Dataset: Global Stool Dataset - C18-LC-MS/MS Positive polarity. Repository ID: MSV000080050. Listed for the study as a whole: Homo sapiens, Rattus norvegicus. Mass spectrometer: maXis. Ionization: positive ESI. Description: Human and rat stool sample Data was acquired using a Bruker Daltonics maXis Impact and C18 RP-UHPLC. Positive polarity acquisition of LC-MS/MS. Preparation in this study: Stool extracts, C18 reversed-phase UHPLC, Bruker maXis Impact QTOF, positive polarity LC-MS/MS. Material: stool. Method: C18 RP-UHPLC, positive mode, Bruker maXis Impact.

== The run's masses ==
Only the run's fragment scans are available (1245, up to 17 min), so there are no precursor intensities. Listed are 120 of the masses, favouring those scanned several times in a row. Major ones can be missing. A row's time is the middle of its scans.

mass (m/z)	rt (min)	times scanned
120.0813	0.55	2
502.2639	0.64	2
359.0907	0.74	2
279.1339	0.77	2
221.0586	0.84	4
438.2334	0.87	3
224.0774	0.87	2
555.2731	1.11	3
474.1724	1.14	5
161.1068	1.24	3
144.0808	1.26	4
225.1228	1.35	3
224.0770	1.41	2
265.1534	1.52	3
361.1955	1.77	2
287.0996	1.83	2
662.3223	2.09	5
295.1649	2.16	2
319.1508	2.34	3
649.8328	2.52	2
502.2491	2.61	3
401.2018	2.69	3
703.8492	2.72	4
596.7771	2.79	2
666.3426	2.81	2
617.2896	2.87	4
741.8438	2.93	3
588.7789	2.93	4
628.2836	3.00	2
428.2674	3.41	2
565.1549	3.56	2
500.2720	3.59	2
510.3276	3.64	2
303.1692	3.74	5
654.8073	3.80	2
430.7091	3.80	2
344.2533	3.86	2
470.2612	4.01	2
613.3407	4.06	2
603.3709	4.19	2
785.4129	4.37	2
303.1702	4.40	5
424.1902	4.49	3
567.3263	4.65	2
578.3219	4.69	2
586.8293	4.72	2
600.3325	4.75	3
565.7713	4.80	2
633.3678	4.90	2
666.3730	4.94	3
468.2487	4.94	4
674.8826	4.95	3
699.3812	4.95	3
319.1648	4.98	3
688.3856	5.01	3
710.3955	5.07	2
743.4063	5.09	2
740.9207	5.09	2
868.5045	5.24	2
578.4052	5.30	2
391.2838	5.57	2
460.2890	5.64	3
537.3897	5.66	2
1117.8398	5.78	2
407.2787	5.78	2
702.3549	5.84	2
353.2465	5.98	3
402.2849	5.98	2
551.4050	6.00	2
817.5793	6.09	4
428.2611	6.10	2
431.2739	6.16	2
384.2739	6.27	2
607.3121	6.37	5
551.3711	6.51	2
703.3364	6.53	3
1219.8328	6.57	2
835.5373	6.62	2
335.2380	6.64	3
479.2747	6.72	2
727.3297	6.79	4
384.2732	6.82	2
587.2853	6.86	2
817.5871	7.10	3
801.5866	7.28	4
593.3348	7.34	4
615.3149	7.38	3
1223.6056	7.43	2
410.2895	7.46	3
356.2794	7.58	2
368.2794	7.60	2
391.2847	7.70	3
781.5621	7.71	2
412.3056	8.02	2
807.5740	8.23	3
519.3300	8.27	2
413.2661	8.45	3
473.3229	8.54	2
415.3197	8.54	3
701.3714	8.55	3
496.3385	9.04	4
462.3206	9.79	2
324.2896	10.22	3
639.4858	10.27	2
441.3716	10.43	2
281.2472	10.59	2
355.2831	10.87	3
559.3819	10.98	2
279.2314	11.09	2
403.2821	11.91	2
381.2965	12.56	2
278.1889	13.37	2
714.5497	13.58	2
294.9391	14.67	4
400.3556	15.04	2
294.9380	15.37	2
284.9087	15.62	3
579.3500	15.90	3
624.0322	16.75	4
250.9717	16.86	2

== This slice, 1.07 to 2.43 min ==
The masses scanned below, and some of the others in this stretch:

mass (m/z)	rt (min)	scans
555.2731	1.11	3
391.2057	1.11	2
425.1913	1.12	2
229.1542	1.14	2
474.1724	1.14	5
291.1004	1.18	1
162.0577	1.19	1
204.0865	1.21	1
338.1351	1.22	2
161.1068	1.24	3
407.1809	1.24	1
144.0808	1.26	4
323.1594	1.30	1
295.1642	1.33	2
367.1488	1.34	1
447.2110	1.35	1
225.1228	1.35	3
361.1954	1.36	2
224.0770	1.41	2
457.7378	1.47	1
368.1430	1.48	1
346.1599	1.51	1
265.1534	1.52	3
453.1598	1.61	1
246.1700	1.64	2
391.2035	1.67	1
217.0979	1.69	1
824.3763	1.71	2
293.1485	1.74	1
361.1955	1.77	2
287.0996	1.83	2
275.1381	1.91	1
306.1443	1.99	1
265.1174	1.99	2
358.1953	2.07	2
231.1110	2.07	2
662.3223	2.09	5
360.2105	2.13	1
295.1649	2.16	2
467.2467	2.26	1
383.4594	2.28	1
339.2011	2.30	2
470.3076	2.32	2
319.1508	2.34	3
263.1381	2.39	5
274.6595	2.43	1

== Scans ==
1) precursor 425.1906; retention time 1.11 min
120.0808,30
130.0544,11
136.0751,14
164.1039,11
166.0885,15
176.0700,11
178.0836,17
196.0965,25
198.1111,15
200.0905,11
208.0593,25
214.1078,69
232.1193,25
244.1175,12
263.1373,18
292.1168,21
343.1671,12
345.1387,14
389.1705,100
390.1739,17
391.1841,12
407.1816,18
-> Likely formula C20H28N2O8 ([M+H]+, ion C20H29N2O8+). Class: Carboxylic acids and derivatives. This scan alone may not settle the call.
Candidates for C20H28N2O8 [M+H]+, with the chance of each:
  O=C(O)C(Cc1ccccc1)NC(=O)C1CCCN1CC(=O)C(O)C(O)C(O)CO (in silico): 0.16
  O=C(O)C(Cc1ccccc1)NC(=O)C1CCCN1CC1(O)OC(CO)C(O)C1O (in silico): 0.06
  none of these: 0.78
Peaks:
  120.0808: C8H10N+
  136.0751: C8H10NO+
  176.0700: C10H10NO2+
  196.0965: C10H14NO3+
  198.1111: C10H16NO3+
  200.0905: C9H14NO4+
  208.0593: C10H10NO4+
  214.1078: C10H16NO4+
  232.1193: C13H16N2O2+•
  244.1175: C11H18NO5+ loss of C9H11NO3
  263.1373: C14H19N2O3+ loss of C6H10O5
  292.1168: C15H18NO5+ loss of C5H11NO3
  345.1387: C15H23NO8+•
  389.1705: C20H25N2O6+ loss of 2 H2O
  407.1816: C20H27N2O7+ loss of H2O

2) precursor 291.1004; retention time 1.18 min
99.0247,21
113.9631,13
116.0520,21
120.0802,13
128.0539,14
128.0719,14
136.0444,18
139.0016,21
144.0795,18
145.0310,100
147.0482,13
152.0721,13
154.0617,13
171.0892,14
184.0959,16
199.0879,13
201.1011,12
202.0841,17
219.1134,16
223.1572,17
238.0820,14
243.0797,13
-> Low-mass fragments fit 120.0802 C8H10N+. Tentative formulas, best first: C11H19N2O5S+, score 0.41. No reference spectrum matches.

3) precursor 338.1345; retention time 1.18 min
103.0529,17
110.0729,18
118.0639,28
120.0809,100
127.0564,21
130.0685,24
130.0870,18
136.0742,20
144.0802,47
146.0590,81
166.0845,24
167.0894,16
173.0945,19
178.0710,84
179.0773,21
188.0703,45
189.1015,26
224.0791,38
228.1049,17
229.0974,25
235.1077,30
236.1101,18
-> Ion formula probably C15H20N3O6+.
Peaks:
  103.0529: C8H7+
  118.0639: C8H8N+
  120.0809: C8H10N+
  130.0870: C6H12NO2+
  136.0742: C8H10NO+
  144.0802: C10H10N+ loss of C5H10N2O6
  146.0590: C9H8NO+ loss of C6H12N2O5
  178.0710: C6H12NO5+ loss of C9H8N2O
  188.0703: C11H10NO2+ loss of C4H10N2O4
  189.1015: C11H13N2O+ loss of C4H7NO5
  224.0791: C10H12N2O4+•
  229.0974: C13H13N2O2+ loss of C2H7NO4
  235.1077: C12H15N2O3+ loss of C3H5NO3

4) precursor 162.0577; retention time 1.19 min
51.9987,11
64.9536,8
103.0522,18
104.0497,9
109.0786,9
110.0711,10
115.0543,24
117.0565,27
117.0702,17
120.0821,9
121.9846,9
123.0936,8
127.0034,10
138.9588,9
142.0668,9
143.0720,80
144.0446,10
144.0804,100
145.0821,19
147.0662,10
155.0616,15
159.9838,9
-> Ion formula probably C6H12NO2S+. The call may need more than this one scan. Much of the strong signal is not assigned to this ion.

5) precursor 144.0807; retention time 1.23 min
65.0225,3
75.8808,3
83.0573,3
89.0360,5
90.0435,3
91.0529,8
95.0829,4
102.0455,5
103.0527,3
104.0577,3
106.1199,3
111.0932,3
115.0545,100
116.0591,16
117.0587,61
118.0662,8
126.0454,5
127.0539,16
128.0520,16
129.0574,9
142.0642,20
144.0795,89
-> Ion formula C10H10N+; adduct and structure open.
Peaks:
  91.0529: C7H7+ loss of C3H3N
  115.0545: C9H7+ loss of CH3N
  127.0539: C10H7+ loss of NH3
  144.0795: precursor

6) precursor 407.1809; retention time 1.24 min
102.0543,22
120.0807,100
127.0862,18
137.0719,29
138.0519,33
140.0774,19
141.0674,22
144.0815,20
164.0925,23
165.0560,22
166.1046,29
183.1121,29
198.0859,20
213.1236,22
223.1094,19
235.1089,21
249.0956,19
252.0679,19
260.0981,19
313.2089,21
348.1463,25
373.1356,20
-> Ion formula probably C20H27N2O7+. Another ion of the same compound would help confirm this.
Peaks:
  102.0543: C4H8NO2+
  120.0807: C8H10N+
  127.0862: C6H11N2O+
  144.0815: C10H10N+
  165.0560: C12H7N+•
  183.1121: C9H15N2O2+
  213.1236: C10H17N2O3+ loss of C10H10O4
  249.0956: C10H17O7+ loss of C10H10N2
  260.0981: C10H16N2O6+•

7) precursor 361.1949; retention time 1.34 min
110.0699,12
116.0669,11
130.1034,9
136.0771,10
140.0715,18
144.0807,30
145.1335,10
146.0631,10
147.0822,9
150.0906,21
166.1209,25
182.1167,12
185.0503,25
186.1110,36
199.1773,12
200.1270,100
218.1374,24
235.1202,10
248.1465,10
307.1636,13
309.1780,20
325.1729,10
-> Mass differences fit 2 H2O to 325.1729, 3 H2O to 307.1636. Low-mass fragments fit 144.0807 C10H10N+. Formula: undetermined. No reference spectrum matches.

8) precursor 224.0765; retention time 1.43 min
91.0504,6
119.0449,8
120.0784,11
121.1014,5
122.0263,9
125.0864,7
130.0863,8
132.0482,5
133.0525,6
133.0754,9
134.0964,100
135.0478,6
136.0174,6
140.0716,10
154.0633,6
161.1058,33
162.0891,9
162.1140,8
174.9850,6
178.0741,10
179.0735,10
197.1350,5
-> Formula: undetermined. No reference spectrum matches.

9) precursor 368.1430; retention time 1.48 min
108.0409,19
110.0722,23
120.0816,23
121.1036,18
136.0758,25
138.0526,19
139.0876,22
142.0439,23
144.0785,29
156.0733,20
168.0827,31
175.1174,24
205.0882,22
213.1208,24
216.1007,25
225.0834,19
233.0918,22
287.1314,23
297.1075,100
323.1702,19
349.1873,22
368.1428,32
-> Low-mass fragments fit 136.0758 C8H10NO+, 120.0816 C8H10N+. Formula: undetermined. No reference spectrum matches.

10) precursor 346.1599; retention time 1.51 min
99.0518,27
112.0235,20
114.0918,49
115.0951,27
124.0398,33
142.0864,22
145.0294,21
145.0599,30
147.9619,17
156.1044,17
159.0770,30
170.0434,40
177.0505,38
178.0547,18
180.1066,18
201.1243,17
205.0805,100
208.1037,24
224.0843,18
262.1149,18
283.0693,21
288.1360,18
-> Low-mass fragments fit 145.0599 C5H9N2O3+, 142.0864 C7H12NO2+, 124.0398 C6H6NO2+, 114.0918 C6H12NO+. Formula: undetermined. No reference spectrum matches.

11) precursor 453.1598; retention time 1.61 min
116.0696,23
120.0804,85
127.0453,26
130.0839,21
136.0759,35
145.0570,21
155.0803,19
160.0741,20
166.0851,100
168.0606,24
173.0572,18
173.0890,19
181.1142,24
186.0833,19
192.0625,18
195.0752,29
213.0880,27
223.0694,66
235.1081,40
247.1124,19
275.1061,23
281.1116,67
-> Low-mass fragments fit 136.0759 C8H10NO+, 120.0804 C8H10N+, 116.0696 C5H10NO2+. Formula: undetermined. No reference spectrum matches.

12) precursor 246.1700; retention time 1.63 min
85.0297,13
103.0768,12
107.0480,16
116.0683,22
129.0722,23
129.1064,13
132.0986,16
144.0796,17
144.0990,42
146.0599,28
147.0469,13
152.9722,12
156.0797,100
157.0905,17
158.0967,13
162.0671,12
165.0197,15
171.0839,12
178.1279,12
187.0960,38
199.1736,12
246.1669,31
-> Ion formula probably C12H24NO4+. This scan alone may not settle the call. Much of the strong signal is not assigned to this ion.

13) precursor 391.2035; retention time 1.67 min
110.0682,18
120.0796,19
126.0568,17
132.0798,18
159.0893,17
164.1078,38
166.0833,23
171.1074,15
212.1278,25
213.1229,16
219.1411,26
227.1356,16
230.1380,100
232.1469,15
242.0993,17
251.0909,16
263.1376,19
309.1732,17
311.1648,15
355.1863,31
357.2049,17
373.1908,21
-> Mass differences fit H2O to 373.1908. Low-mass fragments fit 132.0798 C9H10N+. Formula: undetermined. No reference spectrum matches.

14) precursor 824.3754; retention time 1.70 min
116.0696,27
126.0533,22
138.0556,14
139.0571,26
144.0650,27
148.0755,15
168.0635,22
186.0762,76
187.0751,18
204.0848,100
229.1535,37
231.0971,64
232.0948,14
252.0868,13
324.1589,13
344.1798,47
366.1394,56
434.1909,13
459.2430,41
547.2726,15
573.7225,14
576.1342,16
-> Low-mass fragments fit 144.0650 C6H10NO3+, 138.0556 C7H8NO2+, 116.0696 C5H10NO2+. Formula: undetermined. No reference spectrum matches.

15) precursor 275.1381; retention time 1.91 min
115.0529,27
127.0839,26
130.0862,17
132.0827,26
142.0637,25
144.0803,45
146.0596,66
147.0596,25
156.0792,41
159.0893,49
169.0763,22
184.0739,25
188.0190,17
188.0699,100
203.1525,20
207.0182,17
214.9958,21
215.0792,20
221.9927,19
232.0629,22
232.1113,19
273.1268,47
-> Tentatively 3-(1H-indol-3-yl)-2-(2-methylpropanamido)propanoic acid, CC(C)C(=O)NC(Cc1c[nH]c2ccccc12)C(=O)O or a related isomer (C15H18N2O3, [M+H]+).

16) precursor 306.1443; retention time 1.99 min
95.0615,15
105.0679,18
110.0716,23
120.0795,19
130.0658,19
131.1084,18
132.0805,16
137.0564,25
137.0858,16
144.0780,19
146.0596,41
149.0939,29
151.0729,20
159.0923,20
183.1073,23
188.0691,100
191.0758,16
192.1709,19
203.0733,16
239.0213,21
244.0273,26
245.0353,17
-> Ion formula probably C15H20N3O4+. Much of the strong signal is not assigned to this ion.

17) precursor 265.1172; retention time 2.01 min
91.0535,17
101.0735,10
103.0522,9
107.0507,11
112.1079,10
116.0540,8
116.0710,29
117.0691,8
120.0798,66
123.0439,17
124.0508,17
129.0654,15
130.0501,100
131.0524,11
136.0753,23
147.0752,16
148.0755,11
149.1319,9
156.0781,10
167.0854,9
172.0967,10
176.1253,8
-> Likely Phenylacetylglutamine, NC(=O)CCC(NC(=O)Cc1ccccc1)C(=O)O (C13H16N2O4, [M+H]+).
Candidates for C13H16N2O4 [M+H]+, with the chance of each:
  Phenylacetylglutamine, NC(=O)CCC(NC(=O)Cc1ccccc1)C(=O)O: 0.82
  none of these: 0.18
Peaks:
  91.0535: C7H7+ benzyl/tropylium
  116.0710: C5H10NO2+ loss of C8H7NO2
  117.0691: C9H9+ loss of C4H8N2O4
  120.0798: C8H10N+ loss of C5H7NO4
  123.0439: C7H7O2+ loss of C6H10N2O2
  124.0508: C7H8O2+•
  129.0654: C5H9N2O2+ loss of C8H8O2
  130.0501: C5H8NO3+ loss of C8H9NO
  136.0753: C8H10NO+ loss of C5H7NO3
  147.0752: C5H11N2O3+ loss of C8H6O
  148.0755: C9H10NO+ loss of C4H7NO3
  149.1319: C11H17+ loss of C2N2O4
  172.0967: C8H14NO3+ loss of C5H3NO

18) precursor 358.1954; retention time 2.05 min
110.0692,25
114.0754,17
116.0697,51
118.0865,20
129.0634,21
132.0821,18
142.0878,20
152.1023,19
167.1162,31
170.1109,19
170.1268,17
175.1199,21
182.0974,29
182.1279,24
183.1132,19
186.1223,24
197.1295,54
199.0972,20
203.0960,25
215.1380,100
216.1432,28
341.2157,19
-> Ion formula probably C16H28N3O6+. This scan alone may not settle the call.

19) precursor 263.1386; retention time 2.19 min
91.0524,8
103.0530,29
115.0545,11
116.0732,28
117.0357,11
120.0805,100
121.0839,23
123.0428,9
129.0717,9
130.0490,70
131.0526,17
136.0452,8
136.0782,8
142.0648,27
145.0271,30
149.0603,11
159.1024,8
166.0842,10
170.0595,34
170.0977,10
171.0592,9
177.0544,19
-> Ion formula probably C14H19N2O3+. Class: Carboxylic acids and derivatives.
Peaks:
  103.0530: C8H7+ loss of C6H12N2O3
  115.0545: C9H7+ loss of C5H12N2O3
  120.0805: C8H10N+ loss of C6H9NO3
  123.0428: C7H7O2+ loss of C7H12N2O
  130.0490: C5H8NO3+ loss of C9H11N
  142.0648: C10H8N+ loss of C4H11NO3
  145.0271: C9H5O2+ loss of C5H14N2O
  149.0603: C9H9O2+ loss of C5H10N2O
  170.0595: C11H8NO+
  177.0544: C10H9O3+ loss of C4H10N2

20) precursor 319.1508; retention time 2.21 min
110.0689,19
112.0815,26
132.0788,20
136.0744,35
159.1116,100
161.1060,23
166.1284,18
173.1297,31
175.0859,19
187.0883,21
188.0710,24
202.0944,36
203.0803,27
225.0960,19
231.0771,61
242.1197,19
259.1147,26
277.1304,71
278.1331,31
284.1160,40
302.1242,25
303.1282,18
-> Ion formula probably C14H19N6O3+. This scan alone may not settle the call.
Peaks:
  136.0744: C8H10NO+ loss of C6H9N5O2
  159.1116: C7H15N2O2+ loss of C7H4N4O
  161.1060: C10H13N2+ loss of C4H6N4O3
  175.0859: C10H11N2O+ loss of C4H8N4O2
  188.0710: C11H10NO2+ loss of C3H9N5O
  202.0944: C9H10N6+•
  203.0803: C11H11N2O2+ loss of C3H8N4O
  225.0960: C9H13N4O3+ loss of C5H6N2
  231.0771: C12H11N2O3+ loss of C2H8N4
  277.1304: C13H17N4O3+ loss of CH2N2
  302.1242: C14H16N5O3+ loss of NH3

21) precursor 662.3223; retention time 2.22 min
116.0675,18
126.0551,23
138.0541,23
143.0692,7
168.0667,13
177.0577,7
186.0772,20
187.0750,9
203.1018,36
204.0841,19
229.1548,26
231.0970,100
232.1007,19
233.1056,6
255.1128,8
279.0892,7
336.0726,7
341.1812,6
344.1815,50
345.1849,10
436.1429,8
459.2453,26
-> Mass differences fit C8H13NO5 to 459.2453. Low-mass fragments fit 126.0551 C6H8NO2+. Formula: undetermined. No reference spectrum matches.

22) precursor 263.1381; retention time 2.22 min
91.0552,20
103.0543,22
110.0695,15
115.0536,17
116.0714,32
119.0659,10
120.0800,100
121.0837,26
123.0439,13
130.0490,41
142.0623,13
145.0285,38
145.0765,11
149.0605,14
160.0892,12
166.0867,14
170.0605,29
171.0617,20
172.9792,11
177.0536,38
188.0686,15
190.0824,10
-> Likely formula C14H18N2O3 ([M+H]+, ion C14H19N2O3+). Class: Carboxylic acids and derivatives. This scan alone may not settle the call.
Peaks:
  103.0543: C8H7+ loss of C6H12N2O3
  115.0536: C9H7+ loss of C5H12N2O3
  116.0714: C5H10NO2+ loss of C9H9NO
  120.0800: C8H10N+ loss of C6H9NO3
  123.0439: C7H7O2+ loss of C7H12N2O
  130.0490: C5H8NO3+ loss of C9H11N
  145.0285: C9H5O2+ loss of C5H14N2O
  145.0765: C9H9N2+ loss of C5H10O3
  166.0867: C9H12NO2+ loss of C5H7NO
  170.0605: C11H8NO+
  177.0536: C10H9O3+ loss of C4H10N2

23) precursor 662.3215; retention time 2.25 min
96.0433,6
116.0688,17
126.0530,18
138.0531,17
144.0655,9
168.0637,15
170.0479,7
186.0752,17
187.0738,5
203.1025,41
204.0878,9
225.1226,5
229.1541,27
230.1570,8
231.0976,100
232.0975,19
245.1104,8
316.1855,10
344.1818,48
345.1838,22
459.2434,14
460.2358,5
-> Mass differences fit C8H13NO5 to 459.2434. Low-mass fragments fit 144.0655 C6H10NO3+. Formula: undetermined. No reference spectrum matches.

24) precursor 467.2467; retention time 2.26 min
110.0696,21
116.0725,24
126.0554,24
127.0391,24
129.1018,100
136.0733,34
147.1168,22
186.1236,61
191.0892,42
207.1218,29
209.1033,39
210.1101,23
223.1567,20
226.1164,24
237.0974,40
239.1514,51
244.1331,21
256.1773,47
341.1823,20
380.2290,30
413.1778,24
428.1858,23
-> Low-mass fragments fit 147.1168 C11H15+, 127.0391 C6H7O3+, 126.0554 C6H8NO2+. Formula: undetermined. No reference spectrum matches.

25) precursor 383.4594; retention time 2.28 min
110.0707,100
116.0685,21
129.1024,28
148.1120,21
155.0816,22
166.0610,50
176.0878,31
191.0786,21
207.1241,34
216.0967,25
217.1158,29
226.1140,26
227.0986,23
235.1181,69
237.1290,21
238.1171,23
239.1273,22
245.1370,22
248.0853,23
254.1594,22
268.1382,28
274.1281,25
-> Low-mass fragments fit 148.1120 C10H14N+, 129.1024 C6H13N2O+. Formula: undetermined. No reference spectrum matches.

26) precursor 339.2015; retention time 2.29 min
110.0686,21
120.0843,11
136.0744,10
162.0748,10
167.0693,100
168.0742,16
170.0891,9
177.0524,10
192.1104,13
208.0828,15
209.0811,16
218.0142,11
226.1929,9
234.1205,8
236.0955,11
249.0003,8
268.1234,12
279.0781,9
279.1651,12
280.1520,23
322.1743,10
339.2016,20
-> Tentative formulas, best first: C16H27N4O4+, score 0.46. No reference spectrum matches.

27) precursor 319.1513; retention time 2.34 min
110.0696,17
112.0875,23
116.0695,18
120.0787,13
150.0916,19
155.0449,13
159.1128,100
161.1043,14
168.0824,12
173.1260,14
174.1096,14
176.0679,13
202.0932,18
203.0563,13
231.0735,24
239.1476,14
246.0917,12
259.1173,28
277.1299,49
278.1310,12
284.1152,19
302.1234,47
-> Ion formula probably C14H19N6O3+. This scan alone may not settle the call.
Peaks:
  112.0875: C5H10N3+
  116.0695: C5H10NO2+
  150.0916: C9H12NO+ loss of C5H7N5O2
  155.0449: C6H7N2O3+ loss of C8H12N4
  159.1128: C7H15N2O2+ loss of C7H4N4O
  176.0679: C8H8N4O+•
  202.0932: C6H12N5O3+ loss of C8H7N
  203.0563: C9H7N4O2+ loss of C5H12N2O
  231.0735: C10H9N5O2+•
  259.1173: C13H15N4O2+ loss of CH4N2O
  277.1299: C13H17N4O3+ loss of CH2N2
  284.1152: C14H14N5O2+ loss of H2O + NH3
  302.1234: C14H16N5O3+ loss of NH3

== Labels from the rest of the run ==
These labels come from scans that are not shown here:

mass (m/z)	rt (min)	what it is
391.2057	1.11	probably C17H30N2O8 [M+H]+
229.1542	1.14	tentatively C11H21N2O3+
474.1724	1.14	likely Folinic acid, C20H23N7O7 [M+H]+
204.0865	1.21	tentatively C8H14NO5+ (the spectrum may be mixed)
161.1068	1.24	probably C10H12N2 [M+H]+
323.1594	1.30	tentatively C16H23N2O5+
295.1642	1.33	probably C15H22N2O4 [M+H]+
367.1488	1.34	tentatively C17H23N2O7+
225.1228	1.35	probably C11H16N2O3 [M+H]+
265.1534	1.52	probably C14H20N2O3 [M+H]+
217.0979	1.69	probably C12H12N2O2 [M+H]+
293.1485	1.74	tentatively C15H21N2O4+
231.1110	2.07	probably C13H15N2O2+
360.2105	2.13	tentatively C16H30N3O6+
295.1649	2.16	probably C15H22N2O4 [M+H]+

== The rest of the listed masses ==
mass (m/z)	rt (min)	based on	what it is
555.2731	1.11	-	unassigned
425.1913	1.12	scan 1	probably C20H28N2O8 [M+H]+
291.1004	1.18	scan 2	unassigned
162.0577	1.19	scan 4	tentatively C6H12NO2S+ (the spectrum may be mixed)
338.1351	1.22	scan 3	tentatively C15H20N3O6+
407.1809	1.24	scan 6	tentatively C20H27N2O7+
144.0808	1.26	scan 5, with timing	probably [M+H-NH3]+ of the molecule that gives 161.1068 (C10H12N2)
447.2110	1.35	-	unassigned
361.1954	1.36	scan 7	unassigned
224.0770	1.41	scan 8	unassigned
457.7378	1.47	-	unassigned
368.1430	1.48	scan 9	unassigned
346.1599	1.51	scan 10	unassigned
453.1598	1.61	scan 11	unassigned
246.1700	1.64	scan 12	tentatively C12H24NO4+ (the spectrum may be mixed)
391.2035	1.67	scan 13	unassigned
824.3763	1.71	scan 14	unassigned
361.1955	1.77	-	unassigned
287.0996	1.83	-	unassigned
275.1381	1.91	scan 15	tentatively 3-(1H-indol-3-yl)-2-(2-methylpropanamido)propanoic acid or an isomer, C15H18N2O3 [M+H]+
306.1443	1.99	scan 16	tentatively C15H20N3O4+ (the spectrum may be mixed)
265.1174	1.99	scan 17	likely Phenylacetylglutamine, C13H16N2O4 [M+H]+
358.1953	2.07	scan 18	tentatively C16H28N3O6+
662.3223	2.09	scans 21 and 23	unassigned
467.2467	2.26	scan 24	unassigned
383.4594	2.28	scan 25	unassigned
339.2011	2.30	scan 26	unassigned
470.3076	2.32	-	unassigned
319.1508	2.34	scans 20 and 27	tentatively C14H19N6O3+
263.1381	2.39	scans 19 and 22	probably C14H18N2O3 [M+H]+
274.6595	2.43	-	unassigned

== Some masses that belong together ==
- At 1.24 min, 2 masses probably come from one molecule, C10H12N2: 161.1068 [M+H]+ and 144.0808 [M+H-NH3]+.